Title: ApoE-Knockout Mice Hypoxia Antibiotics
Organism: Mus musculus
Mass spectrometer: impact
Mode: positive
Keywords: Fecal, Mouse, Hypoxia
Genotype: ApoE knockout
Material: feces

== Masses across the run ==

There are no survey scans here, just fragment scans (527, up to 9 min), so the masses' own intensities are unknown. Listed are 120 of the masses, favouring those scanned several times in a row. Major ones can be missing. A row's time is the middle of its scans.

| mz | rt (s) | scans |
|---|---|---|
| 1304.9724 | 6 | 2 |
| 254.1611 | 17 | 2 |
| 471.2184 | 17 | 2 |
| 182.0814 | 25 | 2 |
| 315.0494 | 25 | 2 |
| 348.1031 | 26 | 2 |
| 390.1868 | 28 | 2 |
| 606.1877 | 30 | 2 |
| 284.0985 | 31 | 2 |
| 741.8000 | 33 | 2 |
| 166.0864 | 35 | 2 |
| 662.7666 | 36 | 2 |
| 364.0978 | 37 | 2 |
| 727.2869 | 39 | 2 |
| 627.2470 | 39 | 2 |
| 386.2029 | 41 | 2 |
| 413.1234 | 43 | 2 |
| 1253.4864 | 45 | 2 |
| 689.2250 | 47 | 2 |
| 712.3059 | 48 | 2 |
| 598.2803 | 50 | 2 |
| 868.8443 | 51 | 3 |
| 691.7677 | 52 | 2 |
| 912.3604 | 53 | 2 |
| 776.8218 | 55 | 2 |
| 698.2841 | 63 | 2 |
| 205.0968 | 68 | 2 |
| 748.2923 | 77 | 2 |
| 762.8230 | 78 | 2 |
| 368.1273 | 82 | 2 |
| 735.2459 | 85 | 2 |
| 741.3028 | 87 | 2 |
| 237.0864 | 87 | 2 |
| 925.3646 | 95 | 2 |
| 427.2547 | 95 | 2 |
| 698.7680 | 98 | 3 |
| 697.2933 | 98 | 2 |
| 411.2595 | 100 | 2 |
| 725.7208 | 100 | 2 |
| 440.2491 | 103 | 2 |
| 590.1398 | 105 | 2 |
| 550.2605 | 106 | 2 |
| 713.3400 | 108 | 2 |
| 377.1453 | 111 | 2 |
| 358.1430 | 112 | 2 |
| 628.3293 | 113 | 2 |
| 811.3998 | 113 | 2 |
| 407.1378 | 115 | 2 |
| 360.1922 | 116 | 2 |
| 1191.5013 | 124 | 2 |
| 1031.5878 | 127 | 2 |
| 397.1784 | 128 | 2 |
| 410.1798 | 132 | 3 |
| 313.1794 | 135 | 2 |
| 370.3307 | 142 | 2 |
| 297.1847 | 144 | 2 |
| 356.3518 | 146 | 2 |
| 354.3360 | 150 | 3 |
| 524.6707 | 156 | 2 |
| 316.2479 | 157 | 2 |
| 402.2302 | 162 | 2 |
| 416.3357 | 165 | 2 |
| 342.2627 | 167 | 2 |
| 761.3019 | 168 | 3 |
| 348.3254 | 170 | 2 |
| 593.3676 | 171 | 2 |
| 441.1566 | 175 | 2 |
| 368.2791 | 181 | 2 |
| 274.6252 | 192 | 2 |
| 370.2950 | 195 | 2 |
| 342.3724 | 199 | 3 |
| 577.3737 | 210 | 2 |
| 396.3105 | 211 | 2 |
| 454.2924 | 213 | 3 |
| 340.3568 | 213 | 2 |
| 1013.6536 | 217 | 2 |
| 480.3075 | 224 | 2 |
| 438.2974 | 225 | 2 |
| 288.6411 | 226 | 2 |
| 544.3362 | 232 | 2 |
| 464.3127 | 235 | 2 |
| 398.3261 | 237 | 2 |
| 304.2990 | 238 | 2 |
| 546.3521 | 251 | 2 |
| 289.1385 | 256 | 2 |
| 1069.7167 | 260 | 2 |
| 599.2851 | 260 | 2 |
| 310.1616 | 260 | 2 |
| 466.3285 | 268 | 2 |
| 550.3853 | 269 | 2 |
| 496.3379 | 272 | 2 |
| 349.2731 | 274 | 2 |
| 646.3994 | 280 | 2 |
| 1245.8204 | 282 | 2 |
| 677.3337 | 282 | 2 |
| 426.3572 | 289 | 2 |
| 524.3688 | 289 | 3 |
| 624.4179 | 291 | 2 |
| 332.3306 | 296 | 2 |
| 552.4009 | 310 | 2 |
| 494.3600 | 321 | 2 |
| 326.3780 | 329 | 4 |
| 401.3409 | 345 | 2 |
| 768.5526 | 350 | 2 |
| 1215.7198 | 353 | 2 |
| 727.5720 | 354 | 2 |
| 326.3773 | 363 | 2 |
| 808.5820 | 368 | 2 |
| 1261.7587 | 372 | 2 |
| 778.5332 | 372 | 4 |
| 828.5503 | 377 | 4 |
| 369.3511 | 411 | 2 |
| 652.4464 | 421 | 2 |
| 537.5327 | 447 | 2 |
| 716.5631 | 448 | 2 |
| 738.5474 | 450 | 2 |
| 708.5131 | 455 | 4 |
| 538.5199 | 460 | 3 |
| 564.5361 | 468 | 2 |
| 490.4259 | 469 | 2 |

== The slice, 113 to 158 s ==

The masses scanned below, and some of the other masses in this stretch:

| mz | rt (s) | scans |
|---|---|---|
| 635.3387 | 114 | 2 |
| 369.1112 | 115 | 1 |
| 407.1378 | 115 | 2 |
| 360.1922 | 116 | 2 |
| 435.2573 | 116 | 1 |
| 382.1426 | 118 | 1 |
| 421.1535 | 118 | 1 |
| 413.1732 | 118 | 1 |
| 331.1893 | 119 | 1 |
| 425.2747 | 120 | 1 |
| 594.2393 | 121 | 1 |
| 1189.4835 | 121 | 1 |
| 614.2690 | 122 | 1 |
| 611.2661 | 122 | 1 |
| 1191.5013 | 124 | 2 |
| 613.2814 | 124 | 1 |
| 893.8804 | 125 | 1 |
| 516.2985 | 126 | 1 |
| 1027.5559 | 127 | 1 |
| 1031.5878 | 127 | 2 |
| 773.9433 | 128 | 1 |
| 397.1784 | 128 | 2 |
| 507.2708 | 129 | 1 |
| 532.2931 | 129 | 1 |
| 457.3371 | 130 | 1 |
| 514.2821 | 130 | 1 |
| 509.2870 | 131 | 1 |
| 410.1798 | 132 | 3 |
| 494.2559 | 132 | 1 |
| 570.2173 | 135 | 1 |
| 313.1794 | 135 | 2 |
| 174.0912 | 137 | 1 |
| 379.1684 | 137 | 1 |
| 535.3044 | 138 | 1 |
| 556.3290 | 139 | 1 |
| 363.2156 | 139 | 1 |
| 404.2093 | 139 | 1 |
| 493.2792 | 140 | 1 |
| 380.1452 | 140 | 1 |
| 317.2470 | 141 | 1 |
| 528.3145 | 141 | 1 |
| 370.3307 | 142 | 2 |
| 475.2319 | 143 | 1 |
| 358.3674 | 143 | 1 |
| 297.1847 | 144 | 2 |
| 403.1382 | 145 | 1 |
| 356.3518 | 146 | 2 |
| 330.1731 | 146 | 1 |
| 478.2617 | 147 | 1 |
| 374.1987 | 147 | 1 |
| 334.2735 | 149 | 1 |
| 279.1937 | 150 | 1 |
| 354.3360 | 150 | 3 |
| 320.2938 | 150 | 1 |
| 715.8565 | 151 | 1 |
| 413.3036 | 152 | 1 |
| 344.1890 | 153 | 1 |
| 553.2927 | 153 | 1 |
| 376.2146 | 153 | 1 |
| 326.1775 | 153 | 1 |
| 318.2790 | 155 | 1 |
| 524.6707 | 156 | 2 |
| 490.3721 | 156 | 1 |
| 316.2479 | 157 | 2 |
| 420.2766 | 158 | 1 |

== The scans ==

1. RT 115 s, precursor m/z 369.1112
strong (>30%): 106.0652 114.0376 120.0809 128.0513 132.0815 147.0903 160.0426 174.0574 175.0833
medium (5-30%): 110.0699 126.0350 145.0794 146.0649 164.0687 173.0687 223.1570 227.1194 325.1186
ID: Ion formula probably C16H21N2O6S+. (p = 0.66).
Ranked candidates for C16H20N2O6S [M+H]+: Penicilloic V Acid, CC1(C)SC(C(NC(=O)COc2ccccc2)C(=O)O)NC1C(=O)O: 40%; CC1(C)SC(C(NC(=O)C(O)c2ccccc2)C(=O)O)NC1C(=O)O: 6%; none of these: 54%
Annotated peaks: 223.1570: C13H21NO2+•; 174.0574: C7H12NO2S+; 160.0426: C6H10NO2S+; 145.0794: C6H13N2S+; 132.0815: C9H10N+; 120.0809: C8H10N+; 114.0376: C5H8NS+; 106.0652: C7H8N+

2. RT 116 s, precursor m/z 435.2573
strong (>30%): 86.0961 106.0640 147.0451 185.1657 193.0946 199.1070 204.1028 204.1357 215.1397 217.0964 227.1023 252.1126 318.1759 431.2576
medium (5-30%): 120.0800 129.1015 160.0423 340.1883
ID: Ion formula probably C22H35N4O5+. A better scan would help confirm this. (p = 0.54).
Annotated peaks: 227.1023: C10H15N2O4+; 217.0964: C12H13N2O2+; 215.1397: C10H19N2O3+; 204.1028: C12H14NO2+; 199.1070: C9H15N2O3+; 185.1657: C10H21N2O+; 129.1015: C6H13N2O+; 120.0800: C8H10N+; 86.0961: C5H12N+

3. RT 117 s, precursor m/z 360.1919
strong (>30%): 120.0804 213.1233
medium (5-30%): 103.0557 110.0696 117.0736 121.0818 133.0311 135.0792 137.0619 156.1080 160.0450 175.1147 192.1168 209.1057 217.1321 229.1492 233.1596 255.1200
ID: Ion formula probably C19H26N3O4+.

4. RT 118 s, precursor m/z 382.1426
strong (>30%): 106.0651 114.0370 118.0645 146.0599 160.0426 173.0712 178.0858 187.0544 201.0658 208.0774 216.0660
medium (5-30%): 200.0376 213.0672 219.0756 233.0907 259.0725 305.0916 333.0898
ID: Ion C17H24N3O5S+, likely [M+H]+ of C17H23N3O5S; structure open. (p = 0.79). Class: Carboxylic acids and derivatives. A better scan would help confirm this.
Annotated peaks: 333.0898: C16H17N2O4S+; 259.0725: C13H11N2O4+; 233.0907: C12H13N2O3+; 219.0756: C11H11N2O3+; 216.0660: C12H10NO3+; 201.0658: C11H9N2O2+; 200.0376: C8H10NO3S+; 178.0858: C10H12NO2+; 173.0712: C10H9N2O+; 160.0426: C6H10NO2S+; 146.0599: C9H8NO+; 118.0645: C8H8N+; 114.0370: C5H8NS+; 106.0651: C7H8N+

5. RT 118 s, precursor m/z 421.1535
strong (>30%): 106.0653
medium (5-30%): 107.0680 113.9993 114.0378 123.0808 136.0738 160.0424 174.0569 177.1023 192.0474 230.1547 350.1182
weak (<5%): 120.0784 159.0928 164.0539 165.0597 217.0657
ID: Tentatively CC(N)C(=O)NC(C(=O)NC1C(=O)N2C1SC(C)(C)C2C(=O)O)c1ccccc1 or a related isomer (C19H24N4O5S, [M+H]+). (p = 0.60). Class: Peptidomimetics.
Annotated peaks: 230.1547: C15H20NO+; 217.0657: C16H9O+; 192.0474: C10H10NOS+; 177.1023: C10H13N2O+; 160.0424: C6H10NO2S+; 123.0808: C8H11O+; 114.0378: C5H8NS+; 106.0653: C7H8N+

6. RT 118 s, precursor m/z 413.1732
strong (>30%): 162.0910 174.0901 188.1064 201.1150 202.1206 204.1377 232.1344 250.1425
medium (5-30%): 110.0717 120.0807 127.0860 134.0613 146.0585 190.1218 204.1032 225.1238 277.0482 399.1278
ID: Ion formula probably C19H29N2O6S+. A better scan would help confirm this. (p = 0.78).
Annotated peaks: 277.0482: C9H13N2O6S+; 250.1425: C14H20NO3+; 225.1238: C11H17N2O3+; 204.1377: C13H18NO+; 201.1150: C13H15NO+•; 190.1218: C12H16NO+; 188.1064: C12H14NO+; 162.0910: C10H12NO+; 127.0860: C6H11N2O+; 120.0807: C8H10N+

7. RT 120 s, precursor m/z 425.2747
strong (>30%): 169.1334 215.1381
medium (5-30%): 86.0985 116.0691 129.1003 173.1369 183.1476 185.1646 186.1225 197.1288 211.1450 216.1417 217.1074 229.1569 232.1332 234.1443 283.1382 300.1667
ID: Ion C21H37N4O5+, likely [M+H]+ of C21H36N4O5; structure open. A better scan would help confirm this. (p = 0.91).
Ranked candidates for C21H36N4O5 [M+H]+: CC(C)CC(N)C(=O)N1CCCC1C(=O)NC(C(=O)N1CCCC1C(=O)O)C(C)C (in silico): 13%; CCC(C)C(N)C(=O)N1CCCC1C(=O)NC(C(=O)N1CCCC1C(=O)O)C(C)C (in silico): 4%; none of these: 83%
Annotated peaks: 234.1443: C9H20N3O4+; 232.1332: C14H18NO2+; 215.1381: C10H19N2O3+; 211.1450: C11H19N2O2+; 197.1288: C10H17N2O2+; 185.1646: C10H21N2O+; 169.1334: C9H17N2O+

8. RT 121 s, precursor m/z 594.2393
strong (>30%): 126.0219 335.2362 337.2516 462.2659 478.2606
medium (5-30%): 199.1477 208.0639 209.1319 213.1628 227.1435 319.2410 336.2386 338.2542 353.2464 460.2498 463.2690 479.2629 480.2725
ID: Ion formula probably C26H44NO10S2+. (p = 0.64). Class: Steroids and steroid derivatives.
Annotated peaks: 460.2498: C23H40O7S+•; 353.2464: C24H33O2+; 337.2516: C24H33O+; 335.2362: C24H31O+; 319.2410: C24H31+; 227.1435: C16H19O+; 213.1628: C16H21+; 209.1319: C16H17+; 208.0639: C7H14NO4S+; 199.1477: C15H19+; 126.0219: C2H8NO3S+

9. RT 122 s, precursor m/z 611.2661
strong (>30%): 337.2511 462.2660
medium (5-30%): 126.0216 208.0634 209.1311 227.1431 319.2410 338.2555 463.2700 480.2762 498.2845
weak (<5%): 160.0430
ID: Ion C26H47N2O10S2+, likely [M+NH4]+ of C26H43NO10S2; structure open. A better scan would help confirm this. (p = 0.78).
Annotated peaks: 227.1431: C16H19O+; 209.1311: C8H21N2O2S+; 208.0634: C7H14NO4S+; 160.0430: C6H10NO2S+; 126.0216: C2H8NO3S+

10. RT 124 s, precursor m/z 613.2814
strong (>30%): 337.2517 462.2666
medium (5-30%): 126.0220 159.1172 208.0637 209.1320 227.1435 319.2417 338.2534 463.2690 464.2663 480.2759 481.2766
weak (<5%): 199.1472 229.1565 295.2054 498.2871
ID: Tentatively 3-Sulfocholyltaurine, CC(CCC(=O)NCCS(=O)(=O)O)C1CCC2C3C(O)CC4CC(OS(=O)(=O)O)CCC4(C)C3CC(O)C12C or a related isomer (C26H45NO10S2, [M+NH4]+). (p = 0.52). Class: Steroids and steroid derivatives.
Ranked candidates for C26H45NO10S2 [M+NH4]+: 3-Sulfocholyltaurine, CC(CCC(=O)NCCS(=O)(=O)O)C1CCC2C3C(O)CC4CC(OS(=O)(=O)O)CCC4(C)C3CC(O)C12C: 28%; CC(CCC(=O)NCCS(=O)(=O)O)C1CCC2C3C(OS(=O)(=O)O)CC4CC(O)CCC4(C)C3CC(O)C12C: 14%; CC(CCC(=O)NCCS(=O)(=O)O)C1CCC2C3C(O)CC4CC(O)CCC4(C)C3CC(OS(=O)(=O)O)C12C (in silico): 3%; none of these: 55%
Annotated peaks: 227.1435: C16H19O+; 208.0637: C7H14NO4S+; 199.1472: C15H19+; 159.1172: C12H15+; 126.0220: C2H8NO3S+

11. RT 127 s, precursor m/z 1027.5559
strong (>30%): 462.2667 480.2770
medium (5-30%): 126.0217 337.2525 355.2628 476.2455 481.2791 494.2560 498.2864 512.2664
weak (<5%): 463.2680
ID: [2M+H]+ of C26H43NO7S; best candidate, uncertain: 7-oxo-taurodeoxycholate, CC(CCC(=O)NCCS(=O)(=O)O)C1CCC2C3C(=O)CC4CC(O)CCC4(C)C3CC(O)C12C. (p = 0.54). Class: Steroids and steroid derivatives. Another ion of the same compound would help confirm this.
Annotated peaks: 462.2667: C26H40NO4S+; 355.2628: C24H35O2+; 126.0217: C2H8NO3S+

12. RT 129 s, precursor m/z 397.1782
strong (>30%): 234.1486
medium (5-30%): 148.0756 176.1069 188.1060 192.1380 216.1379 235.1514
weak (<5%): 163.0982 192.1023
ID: Ion formula probably C19H29N2O5S+. (p = 0.56).
Annotated peaks: 234.1486: C14H20NO2+; 216.1379: C14H18NO+; 192.1380: C12H18NO+; 192.1023: C11H14NO2+; 188.1060: C12H14NO+; 176.1069: C11H14NO+; 148.0756: C9H10NO+

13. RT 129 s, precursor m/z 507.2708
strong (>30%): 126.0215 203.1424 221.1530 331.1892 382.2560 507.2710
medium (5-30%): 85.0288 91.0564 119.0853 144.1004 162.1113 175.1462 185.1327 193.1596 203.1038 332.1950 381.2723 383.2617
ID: Ion formula probably C23H43N2O8S+. (p = 0.51).
Annotated peaks: 507.2710: C23H43N2O8S+ precursor; 331.1892: C20H27O4+; 221.1530: C14H21O2+; 203.1424: C14H19O+; 185.1327: C14H17+; 126.0215: C2H8NO3S+; 119.0853: C9H11+; 85.0288: C4H5O2+

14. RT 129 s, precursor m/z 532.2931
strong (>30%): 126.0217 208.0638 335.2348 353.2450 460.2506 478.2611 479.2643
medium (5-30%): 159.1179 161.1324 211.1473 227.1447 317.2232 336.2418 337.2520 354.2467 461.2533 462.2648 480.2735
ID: Ion C26H46NO8S+, likely [M+H]+ of C26H45NO8S; structure open. (p = 0.94). Class: Steroids and steroid derivatives.
Ranked candidates for C26H45NO8S [M+H]+: CC(CCC(=O)NCCS(=O)(=O)O)C1CCC2C3C(O)CC4C(O)C(O)CCC4(C)C3CC(O)C12C: 5%; CC(CCC(=O)NCCS(=O)(=O)O)C1CCC2C3C(O)C(O)C4CC(O)CCC4(C)C3CC(O)C12C (in silico): 4%; CC(CCC(=O)NCCS(=O)(=O)O)C1CCC2(O)C3C(O)CC4CC(O)CC(O)C4(C)C3CCC12C: 4%; none of these: 87%
Annotated peaks: 478.2611: C26H40NO5S+ loss of 3 H2O; 460.2506: C26H38NO4S+; 337.2520: C24H33O+; 211.1473: C16H19+; 208.0638: C7H14NO4S+; 161.1324: C12H17+; 126.0217: C2H8NO3S+

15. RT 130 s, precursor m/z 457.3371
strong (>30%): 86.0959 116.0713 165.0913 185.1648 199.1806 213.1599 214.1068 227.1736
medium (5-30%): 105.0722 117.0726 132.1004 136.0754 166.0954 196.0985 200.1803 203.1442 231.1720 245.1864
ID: Ion C23H45N4O5+, likely [M+H]+ of C23H44N4O5; structure open. (p = 0.76).
Annotated peaks: 245.1864: C12H25N2O3+; 231.1720: C14H21N3+•; 214.1068: C10H16NO4+; 213.1599: C11H21N2O2+; 199.1806: C11H23N2O+; 196.0985: C13H12N2+•; 185.1648: C10H21N2O+; 165.0913: C10H13O2+; 136.0754: C8H10NO+; 116.0713: C5H10NO2+; 86.0959: C5H12N+

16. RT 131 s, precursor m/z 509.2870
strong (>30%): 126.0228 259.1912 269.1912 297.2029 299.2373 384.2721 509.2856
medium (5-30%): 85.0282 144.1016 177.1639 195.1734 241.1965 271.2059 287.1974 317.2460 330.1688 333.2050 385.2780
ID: Low-mass fragments fit 85.0282 C4H5O2+.

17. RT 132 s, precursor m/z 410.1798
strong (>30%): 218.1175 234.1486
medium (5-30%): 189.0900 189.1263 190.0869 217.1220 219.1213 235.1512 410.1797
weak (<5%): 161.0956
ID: Ion formula probably C20H28NO8+. A better scan would help confirm this. (p = 0.78).
Annotated peaks: 410.1797: C20H28NO8+ precursor; 234.1486: C14H20NO2+; 218.1175: C13H16NO2+; 217.1220: C14H17O2+; 190.0869: C11H12NO2+; 189.1263: C13H17O+; 189.0900: C12H13O2+; 161.0956: C11H13O+

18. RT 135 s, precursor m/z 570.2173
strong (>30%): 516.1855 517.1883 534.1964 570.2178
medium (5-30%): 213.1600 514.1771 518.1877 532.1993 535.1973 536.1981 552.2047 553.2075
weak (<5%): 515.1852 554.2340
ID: Neutral losses: 2 H2O to 534.1964, 3 H2O to 516.1855.

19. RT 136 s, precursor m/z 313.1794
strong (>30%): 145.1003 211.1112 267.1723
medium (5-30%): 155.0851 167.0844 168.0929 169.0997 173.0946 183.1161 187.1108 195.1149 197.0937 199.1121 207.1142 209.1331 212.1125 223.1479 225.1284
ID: Ion C20H25O3+, likely [M+H]+ of C20H24O3; structure open. (p = 0.87).
Ranked candidates for C20H24O3 [M+H]+: CCc1c(C)ccc2c1C(=O)CC1C3(C)CCCC21COC3=O: 26%; C=C(C)c1ccc2c(c1)C(=O)CC1C(C)(C(=O)O)CCCC21C (in silico): 8%; CCc1c(C)ccc2c1C(=O)CC1C3(C)CCCC21OCC3=O: 4%; none of these: 62%
Annotated peaks: 225.1284: C16H17O+ loss of C4H8O2; 223.1479: C17H19+ loss of C3H6O3; 211.1112: C15H15O+; 209.1331: C16H17+; 199.1121: C14H15O+; 187.1108: C13H15O+; 183.1161: C14H15+; 168.0929: C13H12+•; 167.0844: C13H11+; 155.0851: C12H11+; 145.1003: C11H13+

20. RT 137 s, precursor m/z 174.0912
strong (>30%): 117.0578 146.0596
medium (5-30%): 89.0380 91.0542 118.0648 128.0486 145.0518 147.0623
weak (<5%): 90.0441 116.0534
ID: Ion C11H12NO+, likely [M+H]+ of C11H11NO; structure open. (p = 0.99).
Ranked candidates for C11H11NO [M+H]+: 8-ethoxyquinoline, CCOc1cccc2cccnc12: 18%; none of these: 82%
Annotated peaks: 146.0596: C9H8NO+ loss of C2H4; 145.0518: C9H7NO+•; 128.0486: C9H6N+ loss of C2H6O; 118.0648: C8H8N+ loss of C3H4O; 117.0578: C8H7N+•; 91.0542: C7H7+ loss of C4H5NO; 89.0380: C7H5+ loss of C4H7NO

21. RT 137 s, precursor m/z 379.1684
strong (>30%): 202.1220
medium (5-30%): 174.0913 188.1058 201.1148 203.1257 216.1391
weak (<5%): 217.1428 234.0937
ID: Ion C19H27N2O4S+, likely [M+H]+ of C19H26N2O4S; structure open. A better scan would help confirm this. (p = 0.73).
Annotated peaks: 234.0937: C13H16NOS+; 216.1391: C14H18NO+; 202.1220: C13H16NO+; 174.0913: C11H12NO+

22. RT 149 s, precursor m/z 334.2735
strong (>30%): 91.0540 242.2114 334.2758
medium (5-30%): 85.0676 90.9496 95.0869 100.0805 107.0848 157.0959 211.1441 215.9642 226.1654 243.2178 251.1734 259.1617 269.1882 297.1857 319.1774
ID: The ion is C21H36NO2+. (p = 0.96).
Annotated peaks: 334.2758: C21H36NO2+ precursor; 242.2114: C14H28NO2+ loss of C7H8; 107.0848: C8H11+; 91.0540: C7H7+

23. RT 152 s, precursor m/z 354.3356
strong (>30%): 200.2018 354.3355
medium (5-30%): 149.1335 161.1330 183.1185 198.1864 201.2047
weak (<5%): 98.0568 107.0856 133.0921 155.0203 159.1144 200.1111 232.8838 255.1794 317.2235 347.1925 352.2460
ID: The ion is C22H44NO2+. (p = 0.91).
Annotated peaks: 354.3355: C22H44NO2+ precursor; 200.2018: C12H26NO+; 161.1330: C12H17+; 107.0856: C8H11+

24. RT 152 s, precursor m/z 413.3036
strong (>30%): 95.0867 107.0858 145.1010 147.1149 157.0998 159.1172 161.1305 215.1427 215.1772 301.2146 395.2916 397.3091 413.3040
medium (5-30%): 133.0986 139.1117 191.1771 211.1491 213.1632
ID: The ion is C27H41O3+.

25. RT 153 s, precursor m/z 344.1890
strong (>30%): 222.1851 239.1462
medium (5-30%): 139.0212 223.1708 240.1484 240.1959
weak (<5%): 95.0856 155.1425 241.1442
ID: Ion formula probably C17H30NO4S+. (p = 0.57).
Annotated peaks: 241.1442: C13H21O4+; 240.1959: C14H26NO2+; 239.1462: C14H23OS+; 222.1851: C14H24NO+; 155.1425: C10H19O+; 139.0212: C7H7OS+; 95.0856: C7H11+

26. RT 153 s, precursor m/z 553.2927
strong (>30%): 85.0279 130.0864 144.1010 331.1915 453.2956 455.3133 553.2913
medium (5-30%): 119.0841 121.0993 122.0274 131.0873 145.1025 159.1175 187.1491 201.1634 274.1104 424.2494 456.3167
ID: Neutral losses: C5H7NO3 to 424.2494. Low-mass fragments fit 159.1175 C12H15+, 130.0864 C6H12NO2+, 85.0279 C4H5O2+.

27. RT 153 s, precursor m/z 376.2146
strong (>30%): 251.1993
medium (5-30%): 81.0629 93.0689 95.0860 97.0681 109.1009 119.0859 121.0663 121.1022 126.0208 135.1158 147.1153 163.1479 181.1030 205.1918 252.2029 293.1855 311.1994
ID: Ion formula probably C18H34NO5S+. A better scan would help confirm this. (p = 0.78).
Annotated peaks: 251.1993: C16H27O2+; 163.1479: C12H19+; 135.1158: C10H15+; 119.0859: C9H11+; 109.1009: C8H13+; 95.0860: C7H11+; 93.0689: C7H9+

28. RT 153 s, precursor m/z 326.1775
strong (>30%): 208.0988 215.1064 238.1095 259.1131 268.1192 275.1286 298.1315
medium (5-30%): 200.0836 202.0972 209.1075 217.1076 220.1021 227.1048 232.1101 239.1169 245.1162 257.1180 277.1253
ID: Reads as calcium adduct ion (CaC11H32N3O3S+). (p = 0.56)

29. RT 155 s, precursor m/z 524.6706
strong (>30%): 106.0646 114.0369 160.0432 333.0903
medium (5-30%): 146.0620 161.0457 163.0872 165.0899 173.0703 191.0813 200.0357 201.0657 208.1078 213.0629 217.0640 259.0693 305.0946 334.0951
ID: Low-mass fragments fit 106.0646 C7H8N+.

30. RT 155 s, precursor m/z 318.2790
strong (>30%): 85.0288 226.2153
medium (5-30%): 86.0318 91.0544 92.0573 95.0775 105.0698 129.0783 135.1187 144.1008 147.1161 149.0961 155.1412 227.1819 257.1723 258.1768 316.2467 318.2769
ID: Ion formula probably C21H36NO+. Much of the strong signal is not assigned to this ion.

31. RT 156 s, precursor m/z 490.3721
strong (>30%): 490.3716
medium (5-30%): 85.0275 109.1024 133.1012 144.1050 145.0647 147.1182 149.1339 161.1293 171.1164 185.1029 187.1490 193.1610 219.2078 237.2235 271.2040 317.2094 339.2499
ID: Ion formula probably C26H52NO7+. A better scan would help confirm this.

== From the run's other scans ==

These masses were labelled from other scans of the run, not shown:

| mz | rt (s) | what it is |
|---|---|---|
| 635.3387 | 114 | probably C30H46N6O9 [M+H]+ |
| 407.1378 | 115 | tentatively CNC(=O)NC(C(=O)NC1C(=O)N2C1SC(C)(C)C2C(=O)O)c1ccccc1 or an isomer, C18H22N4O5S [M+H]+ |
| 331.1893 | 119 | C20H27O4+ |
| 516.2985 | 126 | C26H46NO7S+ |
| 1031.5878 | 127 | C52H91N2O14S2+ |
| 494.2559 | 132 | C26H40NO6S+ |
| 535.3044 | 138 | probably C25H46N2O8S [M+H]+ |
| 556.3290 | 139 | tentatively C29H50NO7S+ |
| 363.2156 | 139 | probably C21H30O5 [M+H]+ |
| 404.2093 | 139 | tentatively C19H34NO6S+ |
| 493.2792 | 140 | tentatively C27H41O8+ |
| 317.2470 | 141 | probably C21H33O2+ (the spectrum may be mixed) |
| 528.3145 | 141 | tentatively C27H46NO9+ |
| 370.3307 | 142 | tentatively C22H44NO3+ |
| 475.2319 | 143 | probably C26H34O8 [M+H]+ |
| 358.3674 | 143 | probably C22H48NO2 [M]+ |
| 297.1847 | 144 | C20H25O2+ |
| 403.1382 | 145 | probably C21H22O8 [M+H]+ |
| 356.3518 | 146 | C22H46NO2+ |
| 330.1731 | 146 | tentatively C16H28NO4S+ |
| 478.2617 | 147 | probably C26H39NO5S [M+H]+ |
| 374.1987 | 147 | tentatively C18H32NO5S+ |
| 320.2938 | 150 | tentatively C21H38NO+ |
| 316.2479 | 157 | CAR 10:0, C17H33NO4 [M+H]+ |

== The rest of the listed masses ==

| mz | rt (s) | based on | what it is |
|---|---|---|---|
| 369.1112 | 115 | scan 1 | tentatively C16H21N2O6S+ |
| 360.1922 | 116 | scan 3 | tentatively C19H26N3O4+ |
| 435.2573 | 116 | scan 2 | tentatively C22H35N4O5+ |
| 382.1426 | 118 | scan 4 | probably C17H23N3O5S [M+H]+ |
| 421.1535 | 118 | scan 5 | tentatively CC(N)C(=O)NC(C(=O)NC1C(=O)N2C1SC(C)(C)C2C(=O)O)c1ccccc1 or an isomer, C19H24N4O5S [M+H]+ |
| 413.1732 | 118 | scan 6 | tentatively C19H29N2O6S+ |
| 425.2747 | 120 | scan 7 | probably C21H36N4O5 [M+H]+ |
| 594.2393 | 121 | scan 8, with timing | probably [M+H]+ of the molecule that gives 611.2661 (C26H43NO10S2) |
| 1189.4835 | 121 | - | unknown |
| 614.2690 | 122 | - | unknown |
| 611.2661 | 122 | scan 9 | probably C26H43NO10S2 [M+NH4]+ |
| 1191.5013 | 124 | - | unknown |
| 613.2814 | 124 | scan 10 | tentatively 3-Sulfocholyltaurine or an isomer, C26H45NO10S2 [M+NH4]+ |
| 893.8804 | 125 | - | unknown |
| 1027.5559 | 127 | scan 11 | tentatively 7-oxo-taurodeoxycholate, C26H43NO7S [2M+H]+ |
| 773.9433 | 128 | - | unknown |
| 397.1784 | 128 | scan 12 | tentatively C19H29N2O5S+ |
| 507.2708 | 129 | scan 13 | tentatively C23H43N2O8S+ |
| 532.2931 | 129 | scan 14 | probably C26H45NO8S [M+H]+ |
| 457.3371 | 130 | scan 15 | probably C23H44N4O5 [M+H]+ |
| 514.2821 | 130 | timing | probably [M+H-H2O]+ of the molecule that gives 532.2931 (C26H45NO8S) |
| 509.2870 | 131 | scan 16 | unknown |
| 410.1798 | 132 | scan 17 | tentatively C20H28NO8+ |
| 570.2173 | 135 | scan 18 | unknown |
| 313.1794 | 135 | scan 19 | probably C20H24O3 [M+H]+ |
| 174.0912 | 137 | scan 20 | probably C11H11NO [M+H]+ |
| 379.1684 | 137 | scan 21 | probably C19H26N2O4S [M+H]+ |
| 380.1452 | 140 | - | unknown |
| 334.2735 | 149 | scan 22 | C21H36NO2+ |
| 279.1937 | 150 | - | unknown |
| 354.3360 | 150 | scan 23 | C22H44NO2+ |
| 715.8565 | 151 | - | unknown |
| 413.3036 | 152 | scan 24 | probably C27H41O3+ |
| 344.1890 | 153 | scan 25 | tentatively C17H30NO4S+ |
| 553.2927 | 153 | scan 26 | unknown |
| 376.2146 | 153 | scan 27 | tentatively C18H34NO5S+ |
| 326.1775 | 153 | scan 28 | probably a calcium adduct ion |
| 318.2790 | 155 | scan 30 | tentatively C21H36NO+ (the spectrum may be mixed) |
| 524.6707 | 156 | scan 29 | unknown |
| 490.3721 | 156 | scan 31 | tentatively C26H52NO7+ |
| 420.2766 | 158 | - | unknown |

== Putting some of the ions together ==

- At 122 s, 2 masses probably come from one molecule, C26H43NO10S2: 611.2661 [M+NH4]+ and 594.2393 [M+H]+.
- At 129 s, 2 masses probably come from one molecule, C26H45NO8S: 532.2931 [M+H]+ and 514.2821 [M+H-H2O]+.